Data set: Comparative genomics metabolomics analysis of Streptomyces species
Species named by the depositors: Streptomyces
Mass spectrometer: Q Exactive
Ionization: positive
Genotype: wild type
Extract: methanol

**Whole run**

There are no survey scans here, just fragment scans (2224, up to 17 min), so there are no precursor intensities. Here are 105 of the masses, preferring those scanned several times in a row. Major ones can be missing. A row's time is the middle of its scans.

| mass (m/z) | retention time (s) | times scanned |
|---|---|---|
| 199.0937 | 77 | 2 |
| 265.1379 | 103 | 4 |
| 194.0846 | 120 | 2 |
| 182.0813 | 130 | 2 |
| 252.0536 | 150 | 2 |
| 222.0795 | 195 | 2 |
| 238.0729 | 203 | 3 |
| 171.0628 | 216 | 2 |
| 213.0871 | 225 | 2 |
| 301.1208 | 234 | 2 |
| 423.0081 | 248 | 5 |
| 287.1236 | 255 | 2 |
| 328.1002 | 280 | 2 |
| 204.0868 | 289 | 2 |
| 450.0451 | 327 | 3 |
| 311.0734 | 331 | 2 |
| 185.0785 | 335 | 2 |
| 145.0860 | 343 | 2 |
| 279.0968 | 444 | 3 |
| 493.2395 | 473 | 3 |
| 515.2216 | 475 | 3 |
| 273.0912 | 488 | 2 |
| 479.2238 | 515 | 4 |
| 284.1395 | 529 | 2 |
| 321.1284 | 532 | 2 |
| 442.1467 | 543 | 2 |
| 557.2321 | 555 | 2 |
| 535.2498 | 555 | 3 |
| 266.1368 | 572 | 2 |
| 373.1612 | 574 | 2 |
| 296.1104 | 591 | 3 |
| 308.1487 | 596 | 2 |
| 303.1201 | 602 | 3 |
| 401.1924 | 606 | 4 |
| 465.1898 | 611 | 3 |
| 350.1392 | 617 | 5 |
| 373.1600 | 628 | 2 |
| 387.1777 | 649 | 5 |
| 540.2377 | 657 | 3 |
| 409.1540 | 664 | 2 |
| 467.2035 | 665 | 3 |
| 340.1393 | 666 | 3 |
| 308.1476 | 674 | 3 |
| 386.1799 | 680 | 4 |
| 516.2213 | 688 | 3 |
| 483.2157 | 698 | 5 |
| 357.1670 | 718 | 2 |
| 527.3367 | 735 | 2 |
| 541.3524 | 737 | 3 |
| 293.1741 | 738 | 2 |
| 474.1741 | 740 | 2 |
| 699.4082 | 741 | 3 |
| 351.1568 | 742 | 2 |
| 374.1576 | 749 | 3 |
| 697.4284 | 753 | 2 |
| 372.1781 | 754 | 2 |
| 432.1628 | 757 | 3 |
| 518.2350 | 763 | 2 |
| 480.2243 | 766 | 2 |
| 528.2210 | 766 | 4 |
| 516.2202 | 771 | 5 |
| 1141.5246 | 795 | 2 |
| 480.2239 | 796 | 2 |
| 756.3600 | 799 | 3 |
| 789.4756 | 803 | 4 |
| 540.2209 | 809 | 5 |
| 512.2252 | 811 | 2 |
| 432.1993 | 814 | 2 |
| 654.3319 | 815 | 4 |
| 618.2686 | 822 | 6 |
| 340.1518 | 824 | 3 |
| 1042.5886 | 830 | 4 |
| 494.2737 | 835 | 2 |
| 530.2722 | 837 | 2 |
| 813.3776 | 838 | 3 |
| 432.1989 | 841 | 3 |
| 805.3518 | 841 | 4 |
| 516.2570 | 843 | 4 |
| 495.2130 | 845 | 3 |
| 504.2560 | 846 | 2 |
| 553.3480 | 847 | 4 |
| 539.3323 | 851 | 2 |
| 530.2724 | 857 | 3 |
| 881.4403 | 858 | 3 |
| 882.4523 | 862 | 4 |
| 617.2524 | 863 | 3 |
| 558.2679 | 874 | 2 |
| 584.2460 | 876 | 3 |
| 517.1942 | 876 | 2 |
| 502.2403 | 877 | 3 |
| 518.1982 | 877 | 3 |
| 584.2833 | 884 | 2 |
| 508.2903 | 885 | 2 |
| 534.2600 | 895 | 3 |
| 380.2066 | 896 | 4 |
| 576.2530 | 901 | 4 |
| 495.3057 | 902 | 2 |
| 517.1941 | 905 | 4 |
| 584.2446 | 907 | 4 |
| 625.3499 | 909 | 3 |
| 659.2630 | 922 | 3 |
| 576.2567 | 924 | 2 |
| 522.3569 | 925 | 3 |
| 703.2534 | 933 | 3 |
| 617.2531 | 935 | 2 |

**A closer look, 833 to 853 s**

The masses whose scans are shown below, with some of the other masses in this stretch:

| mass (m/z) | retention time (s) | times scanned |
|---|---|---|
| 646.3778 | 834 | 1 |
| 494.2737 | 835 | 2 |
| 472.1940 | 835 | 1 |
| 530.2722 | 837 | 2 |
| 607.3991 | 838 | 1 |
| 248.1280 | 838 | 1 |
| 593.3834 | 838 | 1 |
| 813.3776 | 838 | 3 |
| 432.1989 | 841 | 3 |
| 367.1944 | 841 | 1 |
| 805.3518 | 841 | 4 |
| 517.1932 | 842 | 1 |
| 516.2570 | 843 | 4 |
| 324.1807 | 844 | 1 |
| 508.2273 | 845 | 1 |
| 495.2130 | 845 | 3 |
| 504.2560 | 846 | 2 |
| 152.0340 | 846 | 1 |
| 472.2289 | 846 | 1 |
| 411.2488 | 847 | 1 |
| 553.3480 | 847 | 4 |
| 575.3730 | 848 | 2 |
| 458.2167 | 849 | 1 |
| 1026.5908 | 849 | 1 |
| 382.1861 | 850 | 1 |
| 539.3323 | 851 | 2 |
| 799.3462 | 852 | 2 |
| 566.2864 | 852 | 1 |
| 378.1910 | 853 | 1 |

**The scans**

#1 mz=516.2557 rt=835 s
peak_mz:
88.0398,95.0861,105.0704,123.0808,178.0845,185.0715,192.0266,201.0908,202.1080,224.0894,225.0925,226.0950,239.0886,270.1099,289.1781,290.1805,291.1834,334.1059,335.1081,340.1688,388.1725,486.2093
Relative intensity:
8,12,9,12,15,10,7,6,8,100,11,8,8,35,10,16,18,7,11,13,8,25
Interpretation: C26H39NNaO8+; most likely C26H39NO8 as [M+Na]+. No structure assigned. (p = 0.73).
Assigned peaks: 486.2093: C24H33NNaO8+ (C2H6 lost); 388.1725: C19H27NNaO6+; 291.1834: C17H25NO3+•; 289.1781: C16H26NaO3+; 270.1099: C14H17NNaO3+; 239.0886: C10H16NaO5+; 224.0894: C9H15NNaO4+; 202.1080: C9H16NO4+; 201.0908: C13H13O2+; 192.0266: C7H7NNaO4+; 178.0845: C8H13NNaO2+; 123.0808: C8H11O+; 105.0704: C8H9+; 95.0861: C7H11+; 88.0398: C3H6NO2+

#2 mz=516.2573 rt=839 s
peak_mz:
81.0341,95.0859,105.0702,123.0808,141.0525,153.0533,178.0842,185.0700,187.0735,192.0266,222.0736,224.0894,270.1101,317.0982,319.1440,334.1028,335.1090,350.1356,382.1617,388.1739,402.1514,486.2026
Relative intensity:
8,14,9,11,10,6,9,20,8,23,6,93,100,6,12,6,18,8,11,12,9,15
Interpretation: C26H39NNaO8+; most likely C26H39NO8 as [M+Na]+. No structure assigned. This scan alone may not settle the call. (p = 0.71).
Assigned peaks: 388.1739: C19H27NNaO6+; 382.1617: C17H27NaO8+•; 270.1101: C14H17NNaO3+; 224.0894: C9H15NNaO4+; 222.0736: C9H13NNaO4+; 192.0266: C7H7NNaO4+; 187.0735: C10H12NaO2+; 178.0842: C8H13NNaO2+; 153.0533: C6H10NaO3+; 141.0525: C5H10NaO3+; 123.0808: C8H11O+; 105.0702: C8H9+; 95.0859: C7H11+; 81.0341: C5H5O+

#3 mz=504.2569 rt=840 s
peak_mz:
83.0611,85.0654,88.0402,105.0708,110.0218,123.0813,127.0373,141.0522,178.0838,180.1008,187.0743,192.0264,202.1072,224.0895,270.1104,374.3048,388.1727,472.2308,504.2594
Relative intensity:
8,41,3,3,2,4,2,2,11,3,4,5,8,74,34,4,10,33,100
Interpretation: C25H39NNaO8+; most likely C25H39NO8 as [M+Na]+. No structure assigned. (p = 0.76).
Assigned peaks: 504.2594: C25H39NNaO8+ (precursor); 472.2308: C24H35NNaO7+ (CH4O lost); 388.1727: C19H27NNaO6+; 270.1104: C14H17NNaO3+; 224.0895: C9H15NNaO4+; 202.1072: C9H16NO4+; 192.0264: C7H7NNaO4+; 187.0743: C10H12NaO2+; 178.0838: C8H13NNaO2+; 123.0813: C8H11O+; 105.0708: C8H9+; 88.0402: C3H6NO2+; 85.0654: C5H9O+

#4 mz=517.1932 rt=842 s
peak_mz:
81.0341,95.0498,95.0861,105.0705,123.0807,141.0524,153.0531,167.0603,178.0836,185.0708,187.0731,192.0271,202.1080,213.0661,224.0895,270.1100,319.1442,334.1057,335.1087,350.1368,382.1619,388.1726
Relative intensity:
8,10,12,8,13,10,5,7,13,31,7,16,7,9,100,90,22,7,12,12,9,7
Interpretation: Tentative composition C27H30N2NaO7+. This ion alone may not settle the call. (p = 0.75).
Assigned peaks: 350.1368: C19H21NNaO4+; 334.1057: C18H17NNaO4+; 319.1442: C20H19N2O2+; 270.1100: C14H17NNaO3+; 224.0895: C9H15NNaO4+; 213.0661: C12H9N2O2+; 202.1080: C9H16NO4+; 192.0271: C7H7NNaO4+; 185.0708: C11H9N2O+; 178.0836: C8H13NNaO2+; 167.0603: C11H7N2+; 153.0531: C6H10NaO3+; 141.0524: C5H10NaO3+; 123.0807: C8H11O+; 105.0705: C8H9+; 95.0861: C7H11+; 95.0498: C6H7O+; 81.0341: C5H5O+

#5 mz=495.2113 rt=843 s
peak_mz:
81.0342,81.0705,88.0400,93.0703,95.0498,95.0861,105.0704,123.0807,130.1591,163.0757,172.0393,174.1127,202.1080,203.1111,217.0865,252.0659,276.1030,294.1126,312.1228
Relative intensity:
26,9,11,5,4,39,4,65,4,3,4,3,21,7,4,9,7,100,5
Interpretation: Tentative composition C27H31N2O7+. (p = 0.79).
Assigned peaks: 312.1228: C18H18NO4+; 294.1126: C18H16NO3+; 276.1030: C18H14NO2+; 252.0659: C15H10NO3+; 217.0865: C13H13O3+; 202.1080: C9H16NO4+; 172.0393: C10H6NO2+; 123.0807: C8H11O+; 95.0861: C7H11+; 95.0498: C6H7O+; 93.0703: C7H9+; 88.0400: C3H6NO2+; 81.0705: C6H9+; 81.0342: C5H5O+

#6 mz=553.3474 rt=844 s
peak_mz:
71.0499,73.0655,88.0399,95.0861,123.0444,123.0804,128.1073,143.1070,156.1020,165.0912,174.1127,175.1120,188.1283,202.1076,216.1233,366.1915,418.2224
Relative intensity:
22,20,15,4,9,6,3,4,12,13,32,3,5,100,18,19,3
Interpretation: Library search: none. No confident formula. Small ions: 174.1127 C8H16NO3+, 156.1020 C8H14NO2+, 123.0804 C8H11O+, 123.0444 C7H7O2+, 88.0399 C3H6NO2+.

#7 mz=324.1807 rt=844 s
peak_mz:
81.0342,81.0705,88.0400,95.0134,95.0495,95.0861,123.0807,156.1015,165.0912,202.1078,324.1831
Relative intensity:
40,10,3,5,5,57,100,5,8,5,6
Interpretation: The ion is C17H26NO5+. (p = 0.98).
Assigned peaks: 324.1831: C17H26NO5+ (precursor); 202.1078: C9H16NO4+; 165.0912: C10H13O2+; 156.1015: C8H14NO2+; 123.0807: C8H11O+; 95.0861: C7H11+; 95.0495: C6H7O+; 95.0134: C5H3O2+; 81.0705: C6H9+; 81.0342: C5H5O+

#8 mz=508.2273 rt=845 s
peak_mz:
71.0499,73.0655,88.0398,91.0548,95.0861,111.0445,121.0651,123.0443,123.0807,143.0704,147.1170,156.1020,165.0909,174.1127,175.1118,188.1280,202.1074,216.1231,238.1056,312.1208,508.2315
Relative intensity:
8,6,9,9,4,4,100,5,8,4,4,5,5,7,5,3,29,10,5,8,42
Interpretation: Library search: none. Tentative formulas, best first: C22H35N3NaO9+ 0.10. Small ions: 174.1127 C8H16NO3+, 156.1020 C8H14NO2+, 123.0807 C8H11O+, 121.0651 C8H9O+, 91.0548 C7H7+, 88.0398 C3H6NO2+, 73.0655 C4H9O+, 71.0499 C4H7O+.

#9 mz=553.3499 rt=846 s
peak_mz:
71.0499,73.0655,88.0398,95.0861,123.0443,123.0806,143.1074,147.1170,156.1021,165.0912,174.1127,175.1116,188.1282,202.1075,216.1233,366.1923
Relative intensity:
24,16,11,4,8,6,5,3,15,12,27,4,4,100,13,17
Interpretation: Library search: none. Tentative formulas, best first: C29H49N2O8+ 0.08. Small ions: 174.1127 C8H16NO3+, 156.1021 C8H14NO2+, 123.0806 C8H11O+, 123.0443 C7H7O2+, 88.0398 C3H6NO2+, 73.0655 C4H9O+, 71.0499 C4H7O+.

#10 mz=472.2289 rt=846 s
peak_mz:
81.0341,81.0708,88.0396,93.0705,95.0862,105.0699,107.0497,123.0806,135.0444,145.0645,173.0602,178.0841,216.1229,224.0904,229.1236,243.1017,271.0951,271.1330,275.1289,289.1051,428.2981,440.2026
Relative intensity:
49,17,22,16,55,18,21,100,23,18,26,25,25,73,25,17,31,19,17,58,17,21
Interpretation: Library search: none. No confident formula. Neutral losses: CH4O to 440.2026. Small ions: 123.0806 C8H11O+, 107.0497 C7H7O+, 105.0699 C8H9+, 95.0862 C7H11+, 93.0705 C7H9+, 88.0396 C3H6NO2+, 81.0341 C5H5O+.

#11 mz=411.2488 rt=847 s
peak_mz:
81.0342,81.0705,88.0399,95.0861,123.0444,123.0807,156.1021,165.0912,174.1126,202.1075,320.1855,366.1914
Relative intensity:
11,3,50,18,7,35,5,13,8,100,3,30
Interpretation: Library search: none. Tentative formulas, best first: C21H35N2O6+ 0.83. Under C21H35N2O6+: assigned ions: 366.1914 C19H28NO6+, 202.1075 C9H16NO4+, 174.1126 C8H16NO3+, 165.0912 C10H13O2+, 156.1021 C8H14NO2+, 123.0807 C8H11O+, 123.0444 C7H7O2+, 95.0861 C7H11+, 88.0399 C3H6NO2+, 81.0342 C5H5O+. Neutral losses: C2H7N to 366.1914.

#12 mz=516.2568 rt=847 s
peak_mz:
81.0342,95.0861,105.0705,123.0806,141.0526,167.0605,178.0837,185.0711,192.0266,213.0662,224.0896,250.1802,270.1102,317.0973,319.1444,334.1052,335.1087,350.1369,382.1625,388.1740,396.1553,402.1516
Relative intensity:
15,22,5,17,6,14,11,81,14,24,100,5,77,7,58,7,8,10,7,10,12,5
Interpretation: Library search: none. No confident formula. Small ions: 123.0806 C8H11O+, 105.0705 C8H9+, 95.0861 C7H11+, 81.0342 C5H5O+.

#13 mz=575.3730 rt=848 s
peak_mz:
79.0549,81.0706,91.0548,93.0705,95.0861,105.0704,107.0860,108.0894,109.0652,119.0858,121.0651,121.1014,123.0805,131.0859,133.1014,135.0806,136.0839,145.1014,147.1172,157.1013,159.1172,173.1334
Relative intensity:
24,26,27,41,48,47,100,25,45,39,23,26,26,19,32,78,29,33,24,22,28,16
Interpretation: Tentative composition C37H51O5+. (p = 0.79).
Assigned peaks: 173.1334: C13H17+; 159.1172: C12H15+; 157.1013: C12H13+; 147.1172: C11H15+; 145.1014: C11H13+; 135.0806: C9H11O+; 133.1014: C10H13+; 131.0859: C10H11+; 123.0805: C8H11O+; 121.1014: C9H13+; 121.0651: C8H9O+; 119.0858: C9H11+; 109.0652: C7H9O+; 107.0860: C8H11+; 105.0704: C8H9+; 95.0861: C7H11+; 93.0705: C7H9+; 91.0548: C7H7+; 81.0706: C6H9+; 79.0549: C6H7+

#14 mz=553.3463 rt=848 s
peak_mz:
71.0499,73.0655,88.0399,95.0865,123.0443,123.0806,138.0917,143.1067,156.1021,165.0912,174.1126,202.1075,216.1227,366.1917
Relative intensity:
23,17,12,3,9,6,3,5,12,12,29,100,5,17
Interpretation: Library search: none. Tentative formulas, best first: C27H50N2NaO8+ 0.21. Small ions: 174.1126 C8H16NO3+, 156.1021 C8H14NO2+, 123.0806 C8H11O+, 123.0443 C7H7O2+, 88.0399 C3H6NO2+, 71.0499 C4H7O+.

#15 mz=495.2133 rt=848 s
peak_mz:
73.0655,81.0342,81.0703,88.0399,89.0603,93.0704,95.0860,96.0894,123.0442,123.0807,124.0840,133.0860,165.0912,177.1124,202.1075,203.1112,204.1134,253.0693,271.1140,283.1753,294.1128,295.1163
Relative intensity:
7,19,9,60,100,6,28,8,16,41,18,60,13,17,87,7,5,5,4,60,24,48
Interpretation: Tentative composition C27H31N2O7+. This scan alone may not settle the call. (p = 0.76).
Assigned peaks: 294.1128: C18H16NO3+; 202.1075: C9H16NO4+; 165.0912: C10H13O2+; 123.0807: C8H11O+; 123.0442: C7H7O2+; 95.0860: C7H11+; 93.0704: C7H9+; 88.0399: C3H6NO2+; 81.0703: C6H9+; 81.0342: C5H5O+; 73.0655: C4H9O+

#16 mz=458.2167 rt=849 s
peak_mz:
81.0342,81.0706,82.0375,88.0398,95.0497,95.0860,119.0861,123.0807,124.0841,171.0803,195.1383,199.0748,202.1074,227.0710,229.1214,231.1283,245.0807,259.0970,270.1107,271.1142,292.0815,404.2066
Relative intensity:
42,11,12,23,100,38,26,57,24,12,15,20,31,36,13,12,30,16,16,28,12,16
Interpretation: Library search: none. No confident formula. Small ions: 123.0807 C8H11O+, 119.0861 C9H11+, 95.0860 C7H11+, 95.0497 C6H7O+, 88.0398 C3H6NO2+, 81.0706 C6H9+, 81.0342 C5H5O+.

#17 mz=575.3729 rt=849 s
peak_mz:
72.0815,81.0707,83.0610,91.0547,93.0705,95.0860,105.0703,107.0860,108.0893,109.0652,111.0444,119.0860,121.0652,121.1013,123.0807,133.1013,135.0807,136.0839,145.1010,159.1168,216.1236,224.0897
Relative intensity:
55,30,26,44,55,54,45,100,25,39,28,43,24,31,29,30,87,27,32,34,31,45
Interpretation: Tentative composition C37H51O5+. (p = 0.79).
Assigned peaks: 159.1168: C12H15+; 145.1010: C11H13+; 135.0807: C9H11O+; 133.1013: C10H13+; 123.0807: C8H11O+; 121.1013: C9H13+; 121.0652: C8H9O+; 119.0860: C9H11+; 111.0444: C6H7O2+; 109.0652: C7H9O+; 107.0860: C8H11+; 105.0703: C8H9+; 95.0860: C7H11+; 93.0705: C7H9+; 91.0547: C7H7+; 81.0707: C6H9+

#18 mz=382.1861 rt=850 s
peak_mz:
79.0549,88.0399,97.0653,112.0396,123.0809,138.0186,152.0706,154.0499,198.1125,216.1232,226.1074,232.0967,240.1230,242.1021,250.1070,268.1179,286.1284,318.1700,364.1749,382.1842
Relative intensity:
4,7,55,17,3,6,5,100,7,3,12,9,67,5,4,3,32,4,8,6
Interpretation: C19H28NO7+; most likely C19H27NO7 as [M+H]+. No structure assigned. (p = 0.95).
Assigned peaks: 382.1842: C19H28NO7+ (precursor); 286.1284: C13H20NO6+ (C6H8O lost); 242.1021: C11H16NO5+; 240.1230: C12H18NO4+; 232.0967: C13H14NO3+; 226.1074: C11H16NO4+; 198.1125: C10H16NO3+; 154.0499: C7H8NO3+; 152.0706: C8H10NO2+; 138.0186: C6H4NO3+; 112.0396: C5H6NO2+; 97.0653: C6H9O+; 88.0399: C3H6NO2+; 79.0549: C6H7+

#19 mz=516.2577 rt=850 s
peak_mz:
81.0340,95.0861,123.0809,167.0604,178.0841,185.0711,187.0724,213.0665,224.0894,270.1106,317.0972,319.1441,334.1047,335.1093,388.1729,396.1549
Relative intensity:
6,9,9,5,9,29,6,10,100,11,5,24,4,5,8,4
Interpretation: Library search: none. No confident formula. Small ions: 123.0809 C8H11O+, 95.0861 C7H11+, 81.0340 C5H5O+.

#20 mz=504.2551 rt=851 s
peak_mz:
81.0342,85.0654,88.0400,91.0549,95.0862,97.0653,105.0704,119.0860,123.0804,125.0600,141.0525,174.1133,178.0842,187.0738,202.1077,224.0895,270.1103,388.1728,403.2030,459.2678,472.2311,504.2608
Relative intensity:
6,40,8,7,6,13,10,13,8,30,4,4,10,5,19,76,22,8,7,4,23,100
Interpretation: C25H39NNaO8+; most likely C25H39NO8 as [M+Na]+. No structure assigned. (p = 0.75).
Assigned peaks: 504.2608: C25H39NNaO8+ (precursor); 472.2311: C24H35NNaO7+ (CH4O lost); 388.1728: C19H27NNaO6+; 270.1103: C14H17NNaO3+; 224.0895: C9H15NNaO4+; 202.1077: C9H16NO4+; 187.0738: C10H12NaO2+; 178.0842: C8H13NNaO2+; 174.1133: C8H16NO3+; 141.0525: C5H10NaO3+; 125.0600: C7H9O2+; 123.0804: C8H11O+; 119.0860: C9H11+; 105.0704: C8H9+; 97.0653: C6H9O+; 95.0862: C7H11+; 91.0549: C7H7+; 88.0400: C3H6NO2+; 85.0654: C5H9O+; 81.0342: C5H5O+

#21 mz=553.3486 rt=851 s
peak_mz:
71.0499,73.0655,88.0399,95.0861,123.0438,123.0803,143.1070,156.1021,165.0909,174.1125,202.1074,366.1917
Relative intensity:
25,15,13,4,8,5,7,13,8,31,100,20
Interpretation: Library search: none. Tentative formulas, best first: C29H49N2O8+ 0.64. Under C29H49N2O8+: peaks explained: 366.1917 C19H28NO6+, 202.1074 C9H16NO4+, 174.1125 C8H16NO3+, 165.0909 C10H13O2+, 156.1021 C8H14NO2+, 143.1070 C8H15O2+, 123.0803 C8H11O+, 123.0438 C7H7O2+, 88.0399 C3H6NO2+, 73.0655 C4H9O+, 71.0499 C4H7O+.

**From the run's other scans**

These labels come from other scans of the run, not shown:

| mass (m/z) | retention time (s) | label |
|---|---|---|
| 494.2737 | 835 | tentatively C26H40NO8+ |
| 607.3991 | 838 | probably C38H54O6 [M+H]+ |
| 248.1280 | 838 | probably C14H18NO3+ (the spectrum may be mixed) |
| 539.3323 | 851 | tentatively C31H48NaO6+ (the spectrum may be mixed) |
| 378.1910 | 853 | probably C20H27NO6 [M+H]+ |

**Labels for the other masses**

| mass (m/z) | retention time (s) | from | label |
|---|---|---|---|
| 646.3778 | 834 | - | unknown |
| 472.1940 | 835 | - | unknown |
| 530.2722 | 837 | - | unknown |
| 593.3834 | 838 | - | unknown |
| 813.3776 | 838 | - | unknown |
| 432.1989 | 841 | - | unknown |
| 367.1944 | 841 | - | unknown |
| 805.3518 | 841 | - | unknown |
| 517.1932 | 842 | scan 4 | tentatively C27H30N2NaO7+ |
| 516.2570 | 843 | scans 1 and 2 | probably C26H39NO8 [M+Na]+ |
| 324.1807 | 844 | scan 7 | C17H26NO5+ |
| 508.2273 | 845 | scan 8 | unknown |
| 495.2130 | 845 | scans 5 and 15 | tentatively C27H31N2O7+ |
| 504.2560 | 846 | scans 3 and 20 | probably C25H39NO8 [M+Na]+ |
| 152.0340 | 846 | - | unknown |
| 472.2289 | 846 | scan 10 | unknown |
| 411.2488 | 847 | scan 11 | unknown |
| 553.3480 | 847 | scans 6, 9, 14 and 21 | unknown |
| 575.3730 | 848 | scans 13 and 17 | tentatively C37H51O5+ |
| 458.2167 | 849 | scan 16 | unknown |
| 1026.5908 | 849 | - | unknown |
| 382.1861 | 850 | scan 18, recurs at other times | probably C19H27NO7 [M+H]+ (perhaps background, or a peak's tail) |
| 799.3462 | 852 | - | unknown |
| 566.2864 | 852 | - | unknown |